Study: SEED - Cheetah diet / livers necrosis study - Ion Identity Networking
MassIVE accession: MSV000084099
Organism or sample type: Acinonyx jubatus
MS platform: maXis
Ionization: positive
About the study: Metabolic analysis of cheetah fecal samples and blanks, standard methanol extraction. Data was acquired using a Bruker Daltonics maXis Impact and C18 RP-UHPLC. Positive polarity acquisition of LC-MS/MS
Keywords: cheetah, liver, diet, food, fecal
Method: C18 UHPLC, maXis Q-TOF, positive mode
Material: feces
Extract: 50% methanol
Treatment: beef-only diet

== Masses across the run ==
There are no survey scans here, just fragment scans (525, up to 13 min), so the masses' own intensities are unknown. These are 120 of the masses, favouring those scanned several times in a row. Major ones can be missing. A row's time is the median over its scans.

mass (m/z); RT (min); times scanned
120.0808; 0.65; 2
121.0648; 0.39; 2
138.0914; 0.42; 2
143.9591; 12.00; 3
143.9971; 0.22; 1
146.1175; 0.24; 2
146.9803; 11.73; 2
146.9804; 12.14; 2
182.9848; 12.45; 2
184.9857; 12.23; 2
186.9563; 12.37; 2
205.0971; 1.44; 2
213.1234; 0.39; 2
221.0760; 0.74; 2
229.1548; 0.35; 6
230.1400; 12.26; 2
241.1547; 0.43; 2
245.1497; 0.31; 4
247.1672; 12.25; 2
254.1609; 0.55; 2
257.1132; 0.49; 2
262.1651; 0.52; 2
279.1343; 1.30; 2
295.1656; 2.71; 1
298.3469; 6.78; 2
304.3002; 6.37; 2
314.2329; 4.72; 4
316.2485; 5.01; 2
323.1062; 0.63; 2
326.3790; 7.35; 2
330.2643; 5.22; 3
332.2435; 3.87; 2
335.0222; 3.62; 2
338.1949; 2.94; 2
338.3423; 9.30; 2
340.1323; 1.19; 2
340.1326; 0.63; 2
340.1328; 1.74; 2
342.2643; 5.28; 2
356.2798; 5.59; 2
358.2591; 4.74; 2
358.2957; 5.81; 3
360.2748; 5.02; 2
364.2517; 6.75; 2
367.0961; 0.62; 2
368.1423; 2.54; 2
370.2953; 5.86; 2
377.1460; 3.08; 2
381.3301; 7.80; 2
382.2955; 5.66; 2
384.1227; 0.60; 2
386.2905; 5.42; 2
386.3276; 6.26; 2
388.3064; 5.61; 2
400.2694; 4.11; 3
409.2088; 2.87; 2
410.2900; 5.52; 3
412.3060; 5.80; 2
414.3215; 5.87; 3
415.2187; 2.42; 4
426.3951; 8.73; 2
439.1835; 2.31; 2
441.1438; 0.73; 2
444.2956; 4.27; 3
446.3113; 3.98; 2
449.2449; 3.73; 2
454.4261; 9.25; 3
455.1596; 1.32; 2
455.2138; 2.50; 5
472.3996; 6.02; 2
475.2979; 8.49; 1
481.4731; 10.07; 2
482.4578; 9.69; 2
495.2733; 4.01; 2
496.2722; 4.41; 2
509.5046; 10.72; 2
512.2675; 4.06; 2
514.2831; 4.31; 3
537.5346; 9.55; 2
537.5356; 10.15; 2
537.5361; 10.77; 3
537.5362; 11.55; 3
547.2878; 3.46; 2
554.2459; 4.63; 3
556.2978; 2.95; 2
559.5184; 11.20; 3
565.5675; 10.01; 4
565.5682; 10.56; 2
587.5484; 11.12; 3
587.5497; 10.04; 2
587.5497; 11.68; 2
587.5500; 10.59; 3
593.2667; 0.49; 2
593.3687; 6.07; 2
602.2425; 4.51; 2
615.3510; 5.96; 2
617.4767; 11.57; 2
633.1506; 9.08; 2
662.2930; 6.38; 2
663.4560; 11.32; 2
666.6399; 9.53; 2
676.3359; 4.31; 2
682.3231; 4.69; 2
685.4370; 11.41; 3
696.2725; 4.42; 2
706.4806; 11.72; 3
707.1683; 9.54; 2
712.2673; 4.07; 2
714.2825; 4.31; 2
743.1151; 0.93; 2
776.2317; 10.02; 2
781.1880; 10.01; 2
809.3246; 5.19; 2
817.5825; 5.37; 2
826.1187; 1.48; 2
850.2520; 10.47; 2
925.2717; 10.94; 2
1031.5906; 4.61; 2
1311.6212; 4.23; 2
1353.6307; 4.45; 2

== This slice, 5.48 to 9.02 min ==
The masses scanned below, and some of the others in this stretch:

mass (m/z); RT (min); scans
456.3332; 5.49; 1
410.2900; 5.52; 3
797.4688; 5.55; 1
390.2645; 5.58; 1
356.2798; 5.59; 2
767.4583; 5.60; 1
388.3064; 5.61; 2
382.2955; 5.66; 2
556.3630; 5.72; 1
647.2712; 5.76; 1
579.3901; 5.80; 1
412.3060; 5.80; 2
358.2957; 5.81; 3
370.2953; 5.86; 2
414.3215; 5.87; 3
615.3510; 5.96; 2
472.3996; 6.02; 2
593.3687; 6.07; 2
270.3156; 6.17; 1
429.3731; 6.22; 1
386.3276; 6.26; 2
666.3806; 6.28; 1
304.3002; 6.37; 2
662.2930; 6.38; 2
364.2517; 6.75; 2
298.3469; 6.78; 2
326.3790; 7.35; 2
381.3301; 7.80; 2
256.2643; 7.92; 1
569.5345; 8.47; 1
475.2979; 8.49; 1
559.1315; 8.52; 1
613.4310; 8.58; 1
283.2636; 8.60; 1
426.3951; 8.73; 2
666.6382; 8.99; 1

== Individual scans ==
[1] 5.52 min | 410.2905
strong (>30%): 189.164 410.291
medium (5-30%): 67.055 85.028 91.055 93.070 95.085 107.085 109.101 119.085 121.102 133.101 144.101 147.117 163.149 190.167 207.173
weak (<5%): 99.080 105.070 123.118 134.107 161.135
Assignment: C23H40NO5+; most likely C23H39NO5 as [M+H]+. No structure assigned.
Annotated peaks: 410.291 C23H40NO5+ (precursor) | 189.164 C14H21+ | 163.149 C12H19+ | 147.117 C11H15+ | 144.101 C7H14NO2+ | 133.101 C10H13+ | 121.102 C9H13+ | 119.085 C9H11+ | 109.101 C8H13+ | 107.085 C8H11+ | 105.070 C8H9+ | 99.080 C6H11O+ | 95.085 C7H11+ | 93.070 C7H9+ | 91.055 C7H7+ | 85.028 C4H5O2+ | 67.055 C5H7+

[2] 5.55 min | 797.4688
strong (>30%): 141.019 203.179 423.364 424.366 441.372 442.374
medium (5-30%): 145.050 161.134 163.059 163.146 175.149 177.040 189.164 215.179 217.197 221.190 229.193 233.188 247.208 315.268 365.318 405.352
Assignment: Tentatively Soyasaponin III, CC1(C)CC(O)C2(C)CCC3(C)C(=CCC4C5(C)CCC(OC6OC(C(=O)O)C(O)C(O)C6OC6OC(CO)C(O)C(O)C6O)C(C)(CO)C5CCC43C)C2C1 or a related isomer (C42H68O14, [M+H]+).
Annotated peaks: 441.372 C30H49O2+ | 423.364 C30H47O+ | 405.352 C30H45+ | 315.268 C22H35O+ | 221.190 C15H25O+ | 215.179 C16H23+ | 203.179 C15H23+ | 189.164 C14H21+ | 177.040 C6H9O6+ | 175.149 C13H19+ | 163.059 C6H11O5+ | 145.050 C6H9O4+

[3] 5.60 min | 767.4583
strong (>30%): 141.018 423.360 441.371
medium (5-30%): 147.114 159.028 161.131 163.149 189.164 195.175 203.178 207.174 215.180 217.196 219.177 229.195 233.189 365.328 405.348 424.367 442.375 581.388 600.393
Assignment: Ion formula C41H67O13+; adduct and structure open.

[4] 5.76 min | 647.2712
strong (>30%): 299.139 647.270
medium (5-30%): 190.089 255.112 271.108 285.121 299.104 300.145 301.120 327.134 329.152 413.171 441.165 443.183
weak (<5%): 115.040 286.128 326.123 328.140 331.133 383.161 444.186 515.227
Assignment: Unassigned.

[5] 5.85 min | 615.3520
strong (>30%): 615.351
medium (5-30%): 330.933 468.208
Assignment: Tentative composition C33H52NaO9+. This scan alone may not settle the call.

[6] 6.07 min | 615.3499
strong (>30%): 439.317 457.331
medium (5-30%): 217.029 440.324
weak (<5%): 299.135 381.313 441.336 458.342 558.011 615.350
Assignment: C33H52NaO9+; most likely C33H52O9 as [M+Na]+. No structure assigned.
Annotated peaks: 615.350 C33H52NaO9+ (precursor) | 457.331 C29H45O4+ (loss of C4H7NaO5) | 439.317 C27H44NaO3+ (loss of C6H8O6)
Ranked candidates for C33H52O9 [M+Na]+: C=C1CCC(O)CC1=CC=C1CCCC2(C)C1CCC2C(C)CCC(OC1OC(C(=O)O)C(O)C(O)C1O)C(C)(C)O 0.18 | other 0.82

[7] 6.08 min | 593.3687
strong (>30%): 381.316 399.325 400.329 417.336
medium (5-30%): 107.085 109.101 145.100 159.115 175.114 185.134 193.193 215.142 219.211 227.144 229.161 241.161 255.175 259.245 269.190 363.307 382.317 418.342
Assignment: C33H53O9+; most likely C33H52O9 as [M+H]+. No structure assigned. Another ion of the same compound would help confirm this.
Annotated peaks: 417.336 C27H45O3+ (loss of C6H8O6) | 399.325 C27H43O2+ (loss of C6H10O7) | 381.316 C27H41O+ | 269.190 C19H25O+ | 255.175 C18H23O+ | 227.144 C16H19O+ | 219.211 C16H27+ | 109.101 C8H13+

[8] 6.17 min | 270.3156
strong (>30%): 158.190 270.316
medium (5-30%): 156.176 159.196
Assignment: Likely Dimethyldioctylammonium, CCCCCCCC[N+](C)(C)CCCCCCCC (C18H40N, [M]+).
Annotated peaks: 270.316 C18H40N+ (precursor) | 158.190 C10H24N+ (loss of C8H16)
Ranked candidates for C18H40N [M]+: Dimethyldioctylammonium, CCCCCCCC[N+](C)(C)CCCCCCCC 0.83 | other 0.17

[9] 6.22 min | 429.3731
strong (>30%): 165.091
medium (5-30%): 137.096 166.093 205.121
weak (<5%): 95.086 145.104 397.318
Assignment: C29H49O2+; most likely C29H48O2 as [M+H]+. No structure assigned.
Annotated peaks: 205.121 C13H17O2+ | 165.091 C10H13O2+ | 137.096 C9H13O+
Ranked candidates for C29H48O2 [M+H]+: Cc1c(C)c2c(c(C)c1O)CCC(C)(C=CCC(C)CCCC(C)CCCC(C)C)O2 0.19 | Cc1c(C)c2c(c(C)c1O)CCC(C)(CCCC(C)CCCC(C)CCC1CC1C)O2 0.05 | C=C(C)C(CCC(C)CCCC(C)C)CCC1(C)CCc2c(C)c(O)c(C)c(C)c2O1 0.04 | CCCCCCCCCCCCCC=CCC1(C)CCc2c(C)c(O)c(C)c(C)c2O1 0.03 | other 0.69

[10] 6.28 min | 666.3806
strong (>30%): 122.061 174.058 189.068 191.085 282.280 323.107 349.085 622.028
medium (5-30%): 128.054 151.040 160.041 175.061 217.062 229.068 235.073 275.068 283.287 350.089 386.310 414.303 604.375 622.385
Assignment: Tentative composition C34H56N3O8S+.
Annotated peaks: 414.303 C23H44NO3S+ | 386.310 C22H44NO2S+ | 282.280 C18H36NO+ | 174.058 C7H12NO2S+ | 122.061 C7H8NO+

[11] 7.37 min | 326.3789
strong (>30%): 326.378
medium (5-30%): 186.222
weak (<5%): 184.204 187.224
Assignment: Likely Didecyl-dimethylammonium, CCCCCCCCCC[N+](C)(C)CCCCCCCCCC or a close isomer (C22H48N, [M]+).
Annotated peaks: 326.378 C22H48N+ (precursor) | 186.222 C12H28N+ (loss of C10H20)

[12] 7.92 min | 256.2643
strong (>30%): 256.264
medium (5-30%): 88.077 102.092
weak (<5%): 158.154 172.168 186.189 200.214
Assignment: C16H34NO+; most likely C16H33NO as [M+H]+. No structure assigned.
Annotated peaks: 256.264 C16H34NO+ (precursor) | 158.154 C9H20NO+ (loss of C7H14) | 102.092 C5H12NO+ (loss of C11H22)
Ranked candidates for C16H33NO [M+H]+: amylamine-C11:0, CCCCCCCCCCC(=O)NCCCCC 0.16 | N-heptyl-7-methyloctanamide, CCCCCCCNC(=O)CCCCCC(C)C 0.12 | N-tetradecylacetamide, CCCCCCCCCCCCCCNC(C)=O 0.04 | N-dodecylbutanamide, CCCCCCCCCCCCNC(=O)CCC 0.04 | other 0.64

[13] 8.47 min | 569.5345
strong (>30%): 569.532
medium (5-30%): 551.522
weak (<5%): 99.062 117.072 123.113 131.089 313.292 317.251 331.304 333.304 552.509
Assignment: Reads as inorganic or metal-containing ion. This scan alone may not settle the call.

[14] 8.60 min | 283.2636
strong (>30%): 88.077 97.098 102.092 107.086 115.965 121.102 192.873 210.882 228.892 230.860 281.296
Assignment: Tentative composition C18H35O2+. This scan alone may not settle the call. Some main peaks are unassigned, so the spectrum may be mixed.

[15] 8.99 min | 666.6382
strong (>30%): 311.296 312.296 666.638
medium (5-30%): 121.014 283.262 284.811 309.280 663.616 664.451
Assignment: Tentative composition C42H84NO4+.

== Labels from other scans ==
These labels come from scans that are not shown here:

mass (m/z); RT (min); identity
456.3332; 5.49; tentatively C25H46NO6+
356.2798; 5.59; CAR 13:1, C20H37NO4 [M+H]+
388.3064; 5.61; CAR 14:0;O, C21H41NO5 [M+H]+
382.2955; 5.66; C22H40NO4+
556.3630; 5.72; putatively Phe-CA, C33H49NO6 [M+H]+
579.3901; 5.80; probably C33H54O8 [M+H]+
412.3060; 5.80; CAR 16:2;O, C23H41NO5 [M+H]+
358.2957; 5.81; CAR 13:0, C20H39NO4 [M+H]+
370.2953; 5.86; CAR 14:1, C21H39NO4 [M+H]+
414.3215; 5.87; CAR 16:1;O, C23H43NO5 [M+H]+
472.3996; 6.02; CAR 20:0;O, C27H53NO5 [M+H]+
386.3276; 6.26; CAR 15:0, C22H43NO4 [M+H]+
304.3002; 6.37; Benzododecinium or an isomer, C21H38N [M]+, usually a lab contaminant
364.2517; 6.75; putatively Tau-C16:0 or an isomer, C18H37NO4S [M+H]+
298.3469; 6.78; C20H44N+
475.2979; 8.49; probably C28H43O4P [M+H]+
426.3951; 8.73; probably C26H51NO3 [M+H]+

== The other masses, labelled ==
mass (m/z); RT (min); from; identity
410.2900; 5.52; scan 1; probably C23H39NO5 [M+H]+
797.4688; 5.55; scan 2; tentatively Soyasaponin III or an isomer, C42H68O14 [M+H]+
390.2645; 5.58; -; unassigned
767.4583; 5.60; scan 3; probably C41H67O13+
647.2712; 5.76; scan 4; unassigned
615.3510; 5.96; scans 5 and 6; probably C33H52O9 [M+Na]+
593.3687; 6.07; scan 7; probably C33H52O9 [M+H]+
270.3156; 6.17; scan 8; likely Dimethyldioctylammonium, C18H40N [M]+, usually a lab contaminant
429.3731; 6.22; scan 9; probably C29H48O2 [M+H]+
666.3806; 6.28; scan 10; tentatively C34H56N3O8S+
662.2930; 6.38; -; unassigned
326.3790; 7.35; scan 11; likely Didecyl-dimethylammonium or an isomer, C22H48N [M]+, usually a lab contaminant
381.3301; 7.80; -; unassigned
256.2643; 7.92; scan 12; probably C16H33NO [M+H]+
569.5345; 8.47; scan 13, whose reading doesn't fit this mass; unassigned
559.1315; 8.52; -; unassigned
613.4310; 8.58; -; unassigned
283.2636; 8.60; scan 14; tentatively C18H35O2+ (the spectrum may be mixed)
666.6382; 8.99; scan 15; tentatively C42H84NO4+